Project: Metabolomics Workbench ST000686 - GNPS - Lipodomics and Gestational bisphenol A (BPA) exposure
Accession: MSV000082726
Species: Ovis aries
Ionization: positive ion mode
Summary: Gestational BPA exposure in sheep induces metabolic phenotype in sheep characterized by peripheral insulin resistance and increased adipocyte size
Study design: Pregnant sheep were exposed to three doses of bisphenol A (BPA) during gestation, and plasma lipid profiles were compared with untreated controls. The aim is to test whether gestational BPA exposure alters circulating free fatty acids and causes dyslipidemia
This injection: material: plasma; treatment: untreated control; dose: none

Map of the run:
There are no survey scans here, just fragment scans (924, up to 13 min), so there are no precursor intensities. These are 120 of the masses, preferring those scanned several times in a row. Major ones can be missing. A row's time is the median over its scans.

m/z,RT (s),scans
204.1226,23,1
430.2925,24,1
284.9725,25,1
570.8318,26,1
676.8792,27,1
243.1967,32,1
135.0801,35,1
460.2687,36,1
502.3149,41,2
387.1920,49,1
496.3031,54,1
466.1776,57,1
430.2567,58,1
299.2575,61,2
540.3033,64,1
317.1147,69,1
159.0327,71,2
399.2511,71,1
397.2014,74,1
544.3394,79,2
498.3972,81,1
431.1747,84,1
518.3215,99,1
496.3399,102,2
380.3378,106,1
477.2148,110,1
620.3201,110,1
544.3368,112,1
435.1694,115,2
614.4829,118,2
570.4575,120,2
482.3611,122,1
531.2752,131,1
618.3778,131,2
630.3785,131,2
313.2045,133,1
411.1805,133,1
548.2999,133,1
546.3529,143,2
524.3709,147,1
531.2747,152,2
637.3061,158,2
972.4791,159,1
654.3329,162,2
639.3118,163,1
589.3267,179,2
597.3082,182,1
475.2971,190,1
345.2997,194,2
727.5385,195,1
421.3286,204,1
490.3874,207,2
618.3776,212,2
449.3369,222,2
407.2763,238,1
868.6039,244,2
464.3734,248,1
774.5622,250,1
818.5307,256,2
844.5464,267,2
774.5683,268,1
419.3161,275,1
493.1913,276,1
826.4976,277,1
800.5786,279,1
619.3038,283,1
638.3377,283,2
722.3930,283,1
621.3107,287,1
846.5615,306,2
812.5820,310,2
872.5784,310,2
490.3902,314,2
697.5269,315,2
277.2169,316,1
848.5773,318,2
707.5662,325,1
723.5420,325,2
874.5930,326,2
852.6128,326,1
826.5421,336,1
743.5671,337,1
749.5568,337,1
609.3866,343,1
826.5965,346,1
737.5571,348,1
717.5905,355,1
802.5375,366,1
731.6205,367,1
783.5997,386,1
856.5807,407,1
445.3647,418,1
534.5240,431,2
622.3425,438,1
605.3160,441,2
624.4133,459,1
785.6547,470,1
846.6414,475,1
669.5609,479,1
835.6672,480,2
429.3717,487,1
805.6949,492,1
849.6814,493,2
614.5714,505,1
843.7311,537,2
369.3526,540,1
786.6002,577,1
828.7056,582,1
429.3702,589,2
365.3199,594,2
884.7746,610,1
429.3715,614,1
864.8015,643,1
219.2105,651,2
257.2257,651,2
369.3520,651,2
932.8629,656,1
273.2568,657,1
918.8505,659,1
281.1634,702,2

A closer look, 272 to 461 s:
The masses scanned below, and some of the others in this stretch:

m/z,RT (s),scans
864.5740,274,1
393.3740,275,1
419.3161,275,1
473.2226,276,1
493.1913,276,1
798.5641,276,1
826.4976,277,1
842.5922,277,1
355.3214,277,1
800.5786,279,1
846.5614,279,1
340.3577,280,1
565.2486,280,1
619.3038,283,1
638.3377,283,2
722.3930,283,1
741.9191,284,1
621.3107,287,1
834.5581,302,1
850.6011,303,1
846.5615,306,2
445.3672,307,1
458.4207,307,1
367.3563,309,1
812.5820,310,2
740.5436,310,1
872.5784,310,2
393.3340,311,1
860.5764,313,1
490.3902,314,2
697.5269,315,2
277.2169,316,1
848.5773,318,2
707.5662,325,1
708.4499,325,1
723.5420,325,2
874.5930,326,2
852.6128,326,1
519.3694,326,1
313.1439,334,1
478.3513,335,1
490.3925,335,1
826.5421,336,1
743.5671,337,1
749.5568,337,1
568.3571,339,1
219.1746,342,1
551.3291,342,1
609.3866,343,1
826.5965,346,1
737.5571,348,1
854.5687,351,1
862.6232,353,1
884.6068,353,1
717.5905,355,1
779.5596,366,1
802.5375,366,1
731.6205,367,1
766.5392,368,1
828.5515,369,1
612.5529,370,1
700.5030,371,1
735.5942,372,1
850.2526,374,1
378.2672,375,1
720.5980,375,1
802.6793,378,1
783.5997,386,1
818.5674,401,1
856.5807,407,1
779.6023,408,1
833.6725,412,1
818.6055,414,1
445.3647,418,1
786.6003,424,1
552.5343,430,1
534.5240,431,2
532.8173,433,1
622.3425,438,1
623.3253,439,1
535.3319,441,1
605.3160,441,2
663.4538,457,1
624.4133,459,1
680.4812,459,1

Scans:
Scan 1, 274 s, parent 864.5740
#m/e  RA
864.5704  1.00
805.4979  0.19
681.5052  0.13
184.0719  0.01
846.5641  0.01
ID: Tentative composition C46H84NNaO10P+. Estimated probability 0.55. Class: Glycerophospholipids.
Peaks:
- 805.4979 C43H75NaO10P+ (loss of C3H9N)
- 846.5641 C46H82NNaO9P+ (loss of H2O)
- 864.5704 precursor

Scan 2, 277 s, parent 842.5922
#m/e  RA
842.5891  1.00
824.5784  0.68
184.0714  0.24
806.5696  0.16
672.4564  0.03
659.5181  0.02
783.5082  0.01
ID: Neutral losses: H2O to 824.5784, 2 H2O to 806.5696.

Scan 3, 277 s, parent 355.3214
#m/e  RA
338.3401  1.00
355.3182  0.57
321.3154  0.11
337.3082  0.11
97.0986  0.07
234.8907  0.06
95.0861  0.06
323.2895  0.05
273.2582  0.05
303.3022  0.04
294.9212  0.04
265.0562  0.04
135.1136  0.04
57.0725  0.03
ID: Tentative composition C22H43O3+.

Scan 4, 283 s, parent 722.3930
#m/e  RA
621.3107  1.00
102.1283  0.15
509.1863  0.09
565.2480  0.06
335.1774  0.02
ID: Fragments with one fitting formula: 102.1283 C6H16N+. Tentative formulas, best first: C34H60NO15+, score 0.24.

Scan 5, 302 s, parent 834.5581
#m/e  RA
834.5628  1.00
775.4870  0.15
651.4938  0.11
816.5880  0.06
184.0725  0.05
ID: C45H82NNaO9P+; most likely C45H82NO9P as [M+Na]+. No structure assigned. Estimated probability 0.85.
Peaks:
- 775.4870 C42H73NaO9P+ (loss of C3H9N)
- 834.5628 precursor

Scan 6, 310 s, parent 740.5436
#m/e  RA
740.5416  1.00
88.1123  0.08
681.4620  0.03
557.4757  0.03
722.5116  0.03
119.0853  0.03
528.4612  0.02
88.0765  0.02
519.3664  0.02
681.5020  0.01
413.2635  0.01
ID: Fragments with one fitting formula: 119.0853 C9H11+, 88.1123 C5H14N+, 88.0765 C4H10NO+.

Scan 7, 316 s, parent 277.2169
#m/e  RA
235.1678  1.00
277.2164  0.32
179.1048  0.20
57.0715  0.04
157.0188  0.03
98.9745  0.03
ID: Tentative formulas, best first: C18H29O2+, score 0.73.

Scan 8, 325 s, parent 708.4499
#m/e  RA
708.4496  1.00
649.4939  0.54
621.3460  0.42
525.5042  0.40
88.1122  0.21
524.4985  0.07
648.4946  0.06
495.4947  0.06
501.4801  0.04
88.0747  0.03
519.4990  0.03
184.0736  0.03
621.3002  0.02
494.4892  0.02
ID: Fragments with one fitting formula: 88.1122 C5H14N+, 88.0747 C4H10NO+.

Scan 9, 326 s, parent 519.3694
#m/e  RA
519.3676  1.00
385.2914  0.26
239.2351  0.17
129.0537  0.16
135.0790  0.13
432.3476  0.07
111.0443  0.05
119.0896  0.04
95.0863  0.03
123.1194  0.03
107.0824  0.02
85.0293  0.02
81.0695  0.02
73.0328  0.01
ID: Fragments with one fitting formula: 111.0443 C6H7O2+, 95.0863 C7H11+, 85.0293 C4H5O2+, 81.0695 C6H9+.

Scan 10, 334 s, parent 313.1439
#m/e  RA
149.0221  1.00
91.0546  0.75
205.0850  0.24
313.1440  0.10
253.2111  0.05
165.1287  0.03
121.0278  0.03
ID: [M+H]+ of C19H20O4; probably Benzyl butyl phthalate, CCCCOC(=O)c1ccccc1C(=O)OCc1ccccc1 or a near isomer. Estimated probability 0.81.
Peaks:
- 91.0546 C7H7+
- 149.0221 C8H5O3+ (loss of C11H16O)
- 205.0850 C12H13O3+ (loss of C7H8O)
- 313.1440 precursor
Candidates for C19H20O4 [M+H]+, with the chance of each:
- Benzyl butyl phthalate, CCCCOC(=O)c1ccccc1C(=O)OCc1ccccc1: 0.45
- not listed: 0.55

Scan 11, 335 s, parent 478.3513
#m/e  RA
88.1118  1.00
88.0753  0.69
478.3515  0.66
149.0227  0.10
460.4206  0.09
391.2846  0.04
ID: Tentative formulas, best first: C28H48NO5+, score 0.67. Top candidate: [M+H]+ of C28H47NO5. Assuming C28H48NO5+: peaks explained: 391.2846 C24H39O4+, 149.0227 C8H5O3+, 88.1118 C5H14N+, 88.0753 C4H10NO+.

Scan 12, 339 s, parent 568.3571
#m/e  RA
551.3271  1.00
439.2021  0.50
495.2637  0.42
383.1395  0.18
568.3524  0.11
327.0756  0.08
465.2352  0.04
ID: C34H51NO4P+; most likely C34H47O4P as [M+NH4]+. No structure assigned. Estimated probability 0.90.
Peaks:
- 327.0756 C18H16O4P+
- 383.1395 C22H24O4P+ (loss of C12H27N)
- 439.2021 C26H32O4P+ (loss of C8H19N)
- 495.2637 C30H40O4P+ (loss of C4H11N)
- 551.3271 C34H48O4P+ (loss of NH3)
- 568.3524 precursor
Candidates for C34H47O4P [M+NH4]+, with the chance of each:
- bis(2,4-ditert-butylphenyl) phenyl phosphate, CC(C)(C)c1ccc(OP(=O)(Oc2ccccc2)Oc2ccc(C(C)(C)C)cc2C(C)(C)C)c(C(C)(C)C)c1: 0.22
- CC(C)(C)c1ccc(OP(=O)(Oc2ccc(C(C)(C)C)cc2)Oc2ccc(C(C)(C)C)cc2C(C)(C)C)cc1 (in silico): 0.12
- not listed: 0.66

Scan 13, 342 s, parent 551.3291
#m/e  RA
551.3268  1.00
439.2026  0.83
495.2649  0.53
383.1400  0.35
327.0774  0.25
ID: Elutes with scan 12, and the two masses fit one molecule, C34H47O4P, as [M+NH4]+ there and [M+H]+ here. [M+H]+ of C34H47O4P; best candidate, uncertain: bis(2,4-ditert-butylphenyl) phenyl phosphate, CC(C)(C)c1ccc(OP(=O)(Oc2ccccc2)Oc2ccc(C(C)(C)C)cc2C(C)(C)C)c(C(C)(C)C)c1. Estimated probability 0.55.
Peaks:
- 327.0774 C18H16O4P+
- 383.1400 C22H24O4P+ (loss of C12H24)
- 439.2026 C26H32O4P+ (loss of C8H16)
- 495.2649 C30H40O4P+ (loss of C4H8)
- 551.3268 precursor
Candidates for C34H47O4P [M+H]+, with the chance of each:
- bis(2,4-ditert-butylphenyl) phenyl phosphate, CC(C)(C)c1ccc(OP(=O)(Oc2ccccc2)Oc2ccc(C(C)(C)C)cc2C(C)(C)C)c(C(C)(C)C)c1: 0.55
- not listed: 0.45

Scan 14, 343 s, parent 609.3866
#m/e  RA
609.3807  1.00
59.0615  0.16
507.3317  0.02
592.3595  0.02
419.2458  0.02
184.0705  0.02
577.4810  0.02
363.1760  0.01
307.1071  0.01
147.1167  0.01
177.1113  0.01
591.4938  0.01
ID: Neutral losses: NH3 to 592.3595. Fragments with one fitting formula: 147.1167 C11H15+.

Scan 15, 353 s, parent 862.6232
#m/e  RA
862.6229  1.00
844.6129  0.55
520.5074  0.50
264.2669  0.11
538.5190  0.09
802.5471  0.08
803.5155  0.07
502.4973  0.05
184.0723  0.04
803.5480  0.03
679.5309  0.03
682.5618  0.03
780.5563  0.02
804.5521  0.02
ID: Tentatively the lipid Hex2Cer 34:1;O2 (C46H87NO13, [M+H]+). Estimated probability 0.66.
Peaks:
- 264.2669 C18H34N+
- 502.4973 C34H64NO+
- 520.5074 C34H66NO2+
- 538.5190 C34H68NO3+
- 679.5309 C37H75O10+ (loss of C9H13NO3)
- 682.5618 C40H76NO7+ (loss of C6H12O6)
- 780.5563 C44H78NO10+
- 802.5471 C43H78O13+•
- 844.6129 C46H86NO12+ (loss of H2O)
- 862.6229 precursor

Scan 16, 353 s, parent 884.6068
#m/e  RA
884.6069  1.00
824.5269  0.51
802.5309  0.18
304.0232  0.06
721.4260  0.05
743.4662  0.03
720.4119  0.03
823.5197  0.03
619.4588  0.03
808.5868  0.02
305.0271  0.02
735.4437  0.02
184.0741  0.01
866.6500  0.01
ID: Elutes with scan 15, and together they fit one molecule, C46H87NO13, as [M+H]+ there and [M+Na]+ here. Tentatively the lipid Hex2Cer 34:1;O2 (C46H87NO13, [M+Na]+). This ion alone may not settle the call. Estimated probability 0.62.

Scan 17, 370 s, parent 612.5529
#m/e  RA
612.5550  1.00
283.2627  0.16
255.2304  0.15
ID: Tentative composition C37H74NO5+. Estimated probability 0.83.
Peaks:
- 255.2304 C16H31O2+
- 283.2627 C18H35O2+
- 612.5550 precursor

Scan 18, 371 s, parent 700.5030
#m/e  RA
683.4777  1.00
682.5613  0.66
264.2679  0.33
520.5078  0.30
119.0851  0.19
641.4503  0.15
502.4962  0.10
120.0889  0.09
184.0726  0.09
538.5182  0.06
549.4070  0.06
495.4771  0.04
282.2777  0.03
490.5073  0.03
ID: Neutral losses: NH3 to 683.4777. Fragments with one fitting formula: 119.0851 C9H11+.

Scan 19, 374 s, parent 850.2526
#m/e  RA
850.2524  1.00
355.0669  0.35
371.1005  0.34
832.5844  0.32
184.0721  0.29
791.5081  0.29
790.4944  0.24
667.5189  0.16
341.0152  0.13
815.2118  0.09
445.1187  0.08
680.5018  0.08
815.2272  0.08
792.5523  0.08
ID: Neutral losses: H2O + NH3 to 815.2118.

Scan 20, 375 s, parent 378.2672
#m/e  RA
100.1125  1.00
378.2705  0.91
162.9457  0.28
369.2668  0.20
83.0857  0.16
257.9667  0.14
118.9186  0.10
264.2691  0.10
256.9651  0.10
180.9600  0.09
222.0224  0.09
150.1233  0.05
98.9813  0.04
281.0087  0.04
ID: Fragments with one fitting formula: 150.1233 C5H16N3O2+, 100.1125 C6H14N+, 83.0857 C6H11+. Tentative formulas, best first: C19H40NO4S+, score 0.11.

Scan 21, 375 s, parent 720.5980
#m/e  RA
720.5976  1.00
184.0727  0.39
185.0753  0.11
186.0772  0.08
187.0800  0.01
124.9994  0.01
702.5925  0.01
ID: Tentative formulas, best first: C39H83N3O6P+, score 0.09.

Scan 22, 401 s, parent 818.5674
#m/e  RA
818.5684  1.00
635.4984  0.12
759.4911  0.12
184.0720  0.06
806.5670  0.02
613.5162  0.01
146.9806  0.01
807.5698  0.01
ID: C45H82NNaO8P+; most likely C45H82NO8P as [M+Na]+. No structure assigned. Estimated probability 0.79. Class: Glycerophospholipids.
Peaks:
- 146.9806 C2H5NaO4P+
- 759.4911 C42H73NaO8P+ (loss of C3H9N)
- 818.5684 precursor

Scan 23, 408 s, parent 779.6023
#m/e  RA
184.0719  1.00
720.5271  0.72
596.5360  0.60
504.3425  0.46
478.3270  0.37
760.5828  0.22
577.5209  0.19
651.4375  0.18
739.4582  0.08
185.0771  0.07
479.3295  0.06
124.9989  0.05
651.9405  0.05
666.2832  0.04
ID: Tentative composition C43H85N2NaO6P+. This ion alone may not settle the call. Estimated probability 0.88.
Peaks:
- 720.5271 C40H76NNaO6P+ (loss of C3H9N)

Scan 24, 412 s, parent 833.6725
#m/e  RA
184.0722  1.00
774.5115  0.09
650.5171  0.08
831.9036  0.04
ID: C46H94N2O8P+; most likely C46H90NO8P as [M+NH4]+. No structure assigned. Estimated probability 0.86. Class: Glycerophospholipids.
Peaks:
- 184.0722 C5H15NO4P+

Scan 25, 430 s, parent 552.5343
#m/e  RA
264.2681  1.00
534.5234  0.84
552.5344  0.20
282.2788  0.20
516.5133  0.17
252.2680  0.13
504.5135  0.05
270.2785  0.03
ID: Fragments are those of a ceramide. Mass fits Cer 18:1;O2/17:0, C35H69NO3, as [M+H]+.
Peaks:
- 252.2680 C17H34N+
- 264.2681 C18H34N+
- 282.2788 C18H36NO+
- 504.5135 C34H66NO+ (loss of CH4O2)
- 516.5133 C35H66NO+ (loss of 2 H2O)
- 534.5234 C35H68NO2+ (loss of H2O)
- 552.5344 precursor

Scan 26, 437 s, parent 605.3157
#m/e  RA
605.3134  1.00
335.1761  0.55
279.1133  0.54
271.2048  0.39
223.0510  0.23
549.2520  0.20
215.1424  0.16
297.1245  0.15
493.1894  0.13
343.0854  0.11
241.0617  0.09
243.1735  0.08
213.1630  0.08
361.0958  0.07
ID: Level 3: C33H50O6P2 | [M+H]+ | Bis (2,4-di-tert-butylphenyl) pentaerythritol diphosphite or isomer | CC(C)(C)c1ccc(OP2OCC3(CO2)COP(Oc2ccc(C(C)(C)C)cc2C(C)(C)C)OC3)c(C(C)(C)C)c1.
Peaks:
- 213.1630 C16H21+
- 215.1424 C15H19O+
- 223.0510 C11H12O3P+
- 243.1735 C17H23O+
- 271.2048 C19H27O+
- 605.3134 precursor

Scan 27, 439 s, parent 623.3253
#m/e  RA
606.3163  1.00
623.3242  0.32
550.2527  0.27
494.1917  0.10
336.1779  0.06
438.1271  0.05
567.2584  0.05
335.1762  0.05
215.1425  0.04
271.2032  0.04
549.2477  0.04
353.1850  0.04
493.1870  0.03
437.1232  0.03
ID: Tentative composition C33H53O7P2+. This ion alone may not settle the call. Much of the strong signal is not assigned to this ion.

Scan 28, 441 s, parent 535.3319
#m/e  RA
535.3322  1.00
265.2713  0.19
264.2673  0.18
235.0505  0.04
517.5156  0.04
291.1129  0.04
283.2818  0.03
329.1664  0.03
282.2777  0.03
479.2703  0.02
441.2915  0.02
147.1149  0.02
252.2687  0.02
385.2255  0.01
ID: Tentative composition C34H48O3P+.

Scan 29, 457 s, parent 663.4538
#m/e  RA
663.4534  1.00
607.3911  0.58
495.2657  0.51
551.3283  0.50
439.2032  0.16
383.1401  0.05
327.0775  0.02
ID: [M+H]+, C42H63O4P, c1(OP(=O)(Oc2ccc(C(C)(C)C)cc2C(C)(C)C)Oc2ccc(C(C)(C)C)cc2C(C)(C)C)ccc(C(C)(C)C)cc1C(C)(C)C, Tris(2,4-di-tert-butylphenyl)phosphate [level 2].
Peaks:
- 383.1401 C22H24O4P+
- 439.2032 C26H32O4P+
- 495.2657 C30H40O4P+ (loss of C12H24)
- 551.3283 C34H48O4P+ (loss of C8H16)
- 607.3911 C38H56O4P+ (loss of C4H8)
- 663.4534 precursor

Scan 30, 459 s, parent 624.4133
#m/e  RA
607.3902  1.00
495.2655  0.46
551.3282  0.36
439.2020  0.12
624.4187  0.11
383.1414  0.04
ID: Tentative composition C38H59NO4P+. Estimated probability 0.64.
Peaks:
- 439.2020 C26H32O4P+ (loss of C12H27N)
- 495.2655 C30H40O4P+ (loss of C8H19N)
- 551.3282 C34H48O4P+ (loss of C4H11N)
- 607.3902 C38H56O4P+ (loss of NH3)
- 624.4187 precursor
Candidates for C38H55O4P [M+NH4]+, with the chance of each:
- CC(C)(C)c1ccc(OP(=O)(Oc2ccc(C(C)(C)C)cc2C(C)(C)C)Oc2ccc(C(C)(C)C)cc2C(C)(C)C)cc1 (in silico): 0.15
- not listed: 0.85

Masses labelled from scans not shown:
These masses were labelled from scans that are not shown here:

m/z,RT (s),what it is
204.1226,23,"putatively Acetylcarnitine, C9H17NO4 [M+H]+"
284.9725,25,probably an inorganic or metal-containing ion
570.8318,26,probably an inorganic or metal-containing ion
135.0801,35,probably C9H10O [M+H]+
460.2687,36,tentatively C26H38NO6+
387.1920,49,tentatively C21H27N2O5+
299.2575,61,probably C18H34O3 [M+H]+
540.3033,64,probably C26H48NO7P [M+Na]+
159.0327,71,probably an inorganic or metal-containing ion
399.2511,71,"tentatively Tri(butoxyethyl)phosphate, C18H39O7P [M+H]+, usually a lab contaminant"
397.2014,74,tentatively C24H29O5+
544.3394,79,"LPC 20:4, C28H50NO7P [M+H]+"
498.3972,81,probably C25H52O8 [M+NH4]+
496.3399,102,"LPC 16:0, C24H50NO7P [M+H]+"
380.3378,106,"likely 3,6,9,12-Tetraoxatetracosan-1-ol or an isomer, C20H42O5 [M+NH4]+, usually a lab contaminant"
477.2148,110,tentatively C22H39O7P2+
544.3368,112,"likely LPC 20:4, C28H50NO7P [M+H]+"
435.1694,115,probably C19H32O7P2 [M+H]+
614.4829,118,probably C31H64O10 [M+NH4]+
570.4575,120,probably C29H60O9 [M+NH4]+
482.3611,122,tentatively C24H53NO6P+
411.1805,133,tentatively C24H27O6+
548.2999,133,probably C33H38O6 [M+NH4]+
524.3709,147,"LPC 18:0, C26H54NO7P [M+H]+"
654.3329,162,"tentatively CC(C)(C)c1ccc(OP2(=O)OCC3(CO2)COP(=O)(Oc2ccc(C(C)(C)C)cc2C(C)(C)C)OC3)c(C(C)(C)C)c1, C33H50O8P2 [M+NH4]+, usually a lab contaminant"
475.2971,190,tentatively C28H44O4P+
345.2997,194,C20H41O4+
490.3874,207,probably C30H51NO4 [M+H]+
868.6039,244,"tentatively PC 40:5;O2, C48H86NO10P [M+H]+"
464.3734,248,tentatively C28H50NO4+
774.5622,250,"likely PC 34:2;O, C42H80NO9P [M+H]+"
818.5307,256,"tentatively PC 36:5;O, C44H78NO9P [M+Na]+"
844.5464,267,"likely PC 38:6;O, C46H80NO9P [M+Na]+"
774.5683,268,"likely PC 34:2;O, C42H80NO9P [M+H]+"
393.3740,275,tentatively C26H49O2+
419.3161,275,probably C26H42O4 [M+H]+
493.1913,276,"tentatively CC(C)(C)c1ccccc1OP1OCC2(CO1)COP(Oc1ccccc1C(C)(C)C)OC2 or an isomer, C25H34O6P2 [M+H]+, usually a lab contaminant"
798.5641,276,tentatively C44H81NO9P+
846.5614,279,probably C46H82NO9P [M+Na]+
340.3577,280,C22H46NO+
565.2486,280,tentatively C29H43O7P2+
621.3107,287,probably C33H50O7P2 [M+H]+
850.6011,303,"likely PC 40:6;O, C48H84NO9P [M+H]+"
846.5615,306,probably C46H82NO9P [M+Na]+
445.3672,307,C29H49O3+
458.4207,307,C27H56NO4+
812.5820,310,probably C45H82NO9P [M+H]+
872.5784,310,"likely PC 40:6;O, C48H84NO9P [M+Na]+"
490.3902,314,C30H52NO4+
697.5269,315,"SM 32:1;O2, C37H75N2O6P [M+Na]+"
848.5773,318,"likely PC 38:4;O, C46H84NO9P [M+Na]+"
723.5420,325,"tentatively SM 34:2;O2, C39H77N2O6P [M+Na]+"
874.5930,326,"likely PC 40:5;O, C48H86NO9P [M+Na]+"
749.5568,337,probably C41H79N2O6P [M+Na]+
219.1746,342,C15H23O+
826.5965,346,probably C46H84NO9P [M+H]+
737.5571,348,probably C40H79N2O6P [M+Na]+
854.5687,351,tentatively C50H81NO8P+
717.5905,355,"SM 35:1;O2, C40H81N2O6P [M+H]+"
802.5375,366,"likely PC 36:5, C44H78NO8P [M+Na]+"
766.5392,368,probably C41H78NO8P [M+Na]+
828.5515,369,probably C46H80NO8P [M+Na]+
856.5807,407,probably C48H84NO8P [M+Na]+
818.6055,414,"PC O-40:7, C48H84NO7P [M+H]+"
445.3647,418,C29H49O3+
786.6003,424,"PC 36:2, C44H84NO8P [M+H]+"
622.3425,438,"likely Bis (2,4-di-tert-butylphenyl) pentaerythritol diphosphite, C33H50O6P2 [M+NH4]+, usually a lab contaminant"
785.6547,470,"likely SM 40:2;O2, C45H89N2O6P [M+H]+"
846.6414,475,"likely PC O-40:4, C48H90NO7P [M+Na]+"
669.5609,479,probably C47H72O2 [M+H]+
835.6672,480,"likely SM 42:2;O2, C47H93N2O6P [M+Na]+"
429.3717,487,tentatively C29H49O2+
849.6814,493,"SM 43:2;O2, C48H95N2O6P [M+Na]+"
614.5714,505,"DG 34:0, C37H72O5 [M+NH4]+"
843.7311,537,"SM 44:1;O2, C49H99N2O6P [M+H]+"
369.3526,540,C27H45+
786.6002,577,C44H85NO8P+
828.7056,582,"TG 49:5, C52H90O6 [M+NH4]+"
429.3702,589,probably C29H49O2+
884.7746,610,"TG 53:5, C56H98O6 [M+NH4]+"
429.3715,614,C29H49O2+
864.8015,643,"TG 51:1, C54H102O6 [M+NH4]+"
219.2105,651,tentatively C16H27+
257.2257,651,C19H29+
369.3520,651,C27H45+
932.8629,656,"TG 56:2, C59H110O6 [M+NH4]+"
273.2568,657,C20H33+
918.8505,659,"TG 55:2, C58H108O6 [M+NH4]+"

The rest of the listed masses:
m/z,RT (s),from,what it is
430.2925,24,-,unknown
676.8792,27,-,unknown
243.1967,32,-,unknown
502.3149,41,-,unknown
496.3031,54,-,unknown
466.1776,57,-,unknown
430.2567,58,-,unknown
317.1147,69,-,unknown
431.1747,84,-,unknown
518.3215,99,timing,probably [M+Na]+ of the molecule that gives 496.3399 (LPC 16:0)
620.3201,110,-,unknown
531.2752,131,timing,probably [M+H]+ of the molecule that gives 548.2999 (C33H38O6)
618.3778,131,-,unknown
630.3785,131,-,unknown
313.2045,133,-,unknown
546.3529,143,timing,probably [M+Na]+ of the molecule that gives 524.3709 (LPC 18:0)
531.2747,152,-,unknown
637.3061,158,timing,"probably [M+H]+ of the molecule that gives 654.3329 (C33H50O8P2), usually a lab contaminant"
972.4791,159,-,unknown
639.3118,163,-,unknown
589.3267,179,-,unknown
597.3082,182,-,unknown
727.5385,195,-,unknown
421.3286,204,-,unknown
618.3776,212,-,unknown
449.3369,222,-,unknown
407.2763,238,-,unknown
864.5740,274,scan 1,tentatively C46H84NNaO10P+
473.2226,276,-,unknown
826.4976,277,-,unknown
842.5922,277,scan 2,unknown
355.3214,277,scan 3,tentatively C22H43O3+
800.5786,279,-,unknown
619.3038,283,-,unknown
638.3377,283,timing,probably [M+NH4]+ of the molecule that gives 621.3107 (C33H50O7P2)
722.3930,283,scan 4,unknown
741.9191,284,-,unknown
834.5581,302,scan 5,probably C45H82NO9P [M+Na]+
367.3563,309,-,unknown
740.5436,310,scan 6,unknown
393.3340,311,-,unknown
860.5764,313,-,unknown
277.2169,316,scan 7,unknown
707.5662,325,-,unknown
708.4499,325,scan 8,unknown
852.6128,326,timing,probably [M+H]+ of the molecule that gives 874.5930 (likely PC 40:5;O)
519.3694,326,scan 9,unknown
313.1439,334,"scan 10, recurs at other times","likely Benzyl butyl phthalate or an isomer, C19H20O4 [M+H]+, usually a lab contaminant (perhaps background, or a peak's tail)"
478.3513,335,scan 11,unknown
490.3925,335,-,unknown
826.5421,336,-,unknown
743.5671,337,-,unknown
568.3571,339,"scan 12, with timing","probably [M+NH4]+ of the molecule that gives 551.3291 (tentatively bis(2,4-ditert-butylphenyl) phenyl phosphate), usually a lab contaminant"
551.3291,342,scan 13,"tentatively bis(2,4-ditert-butylphenyl) phenyl phosphate, C34H47O4P [M+H]+, usually a lab contaminant"
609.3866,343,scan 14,unknown
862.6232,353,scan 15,"tentatively Hex2Cer 34:1;O2, C46H87NO13 [M+H]+"
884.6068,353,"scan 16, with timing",probably [M+Na]+ of the molecule that gives 862.6232 (tentatively Hex2Cer 34:1;O2)
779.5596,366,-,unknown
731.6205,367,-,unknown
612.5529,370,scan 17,tentatively C37H74NO5+
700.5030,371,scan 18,unknown
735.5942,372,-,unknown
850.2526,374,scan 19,unknown
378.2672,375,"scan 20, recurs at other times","unknown (perhaps background, or a peak's tail)"
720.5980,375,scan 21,unknown
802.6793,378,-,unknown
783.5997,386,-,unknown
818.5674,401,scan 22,probably C45H82NO8P [M+Na]+
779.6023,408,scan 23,tentatively C43H85N2NaO6P+
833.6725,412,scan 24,probably C46H90NO8P [M+NH4]+
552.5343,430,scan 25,"Cer 18:1;O2/17:0, C35H69NO3 [M+H]+"
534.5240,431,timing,probably [M+H-H2O]+ of the molecule that gives 552.5343 (Cer 18:1;O2/17:0)
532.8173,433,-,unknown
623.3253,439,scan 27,tentatively C33H53O7P2+ (the spectrum may be mixed)
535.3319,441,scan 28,tentatively C34H48O3P+
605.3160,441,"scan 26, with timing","probably [M+H]+ of the molecule that gives 622.3425 (C33H50O6P2), usually a lab contaminant"
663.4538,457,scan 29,"putatively Tris(2,4-di-tert-butylphenyl)phosphate, C42H63O4P [M+H]+, usually a lab contaminant"
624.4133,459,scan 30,tentatively C38H59NO4P+
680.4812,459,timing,"probably [M+NH4]+ of the molecule that gives 663.4538 (putatively Tris(2,4-di-tert-butylphenyl)phosphate), usually a lab contaminant"
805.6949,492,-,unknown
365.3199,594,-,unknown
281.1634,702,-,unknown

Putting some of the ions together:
- At 102 s, 2 masses probably come from one molecule, LPC 16:0 (C24H50NO7P): 496.3399 [M+H]+ and 518.3215 [M+Na]+.
- At 133 s, 2 masses probably come from one molecule, C33H38O6: 548.2999 [M+NH4]+ and 531.2752 [M+H]+.
- At 147 s, 2 masses probably come from one molecule, LPC 18:0 (C26H54NO7P): 524.3709 [M+H]+ and 546.3529 [M+Na]+.
- At 162 s, 2 masses probably come from one molecule, tentatively CC(C)(C)c1ccc(OP2(=O)OCC3(CO2)COP(=O)(Oc2ccc(C(C)(C)C)cc2C(C)(C)C)OC3)c(C(C)(C)C)c1 (C33H50O8P2), usually a lab contaminant: 654.3329 [M+NH4]+ and 637.3061 [M+H]+.
- At 287 s, 2 masses probably come from one molecule, C33H50O7P2: 621.3107 [M+H]+ and 638.3377 [M+NH4]+.
- At 326 s, 2 masses probably come from one molecule, likely PC 40:5;O (C48H86NO9P): 874.5930 [M+Na]+ and 852.6128 [M+H]+.
- At 342 s, 2 masses probably come from one molecule, tentatively bis(2,4-ditert-butylphenyl) phenyl phosphate (C34H47O4P), usually a lab contaminant: 551.3291 [M+H]+ and 568.3571 [M+NH4]+.
- At 353 s, 2 masses probably come from one molecule, tentatively Hex2Cer 34:1;O2 (C46H87NO13): 862.6232 [M+H]+ and 884.6068 [M+Na]+.
- At 430 s, 2 masses probably come from one molecule, Cer 18:1;O2/17:0 (C35H69NO3): 552.5343 [M+H]+ and 534.5240 [M+H-H2O]+.
- At 438 s, 2 masses probably come from one molecule, likely Bis (2,4-di-tert-butylphenyl) pentaerythritol diphosphite (C33H50O6P2), usually a lab contaminant: 622.3425 [M+NH4]+ and 605.3160 [M+H]+.
- At 457 s, 2 masses probably come from one molecule, putatively Tris(2,4-di-tert-butylphenyl)phosphate (C42H63O4P), usually a lab contaminant: 663.4538 [M+H]+ and 680.4812 [M+NH4]+.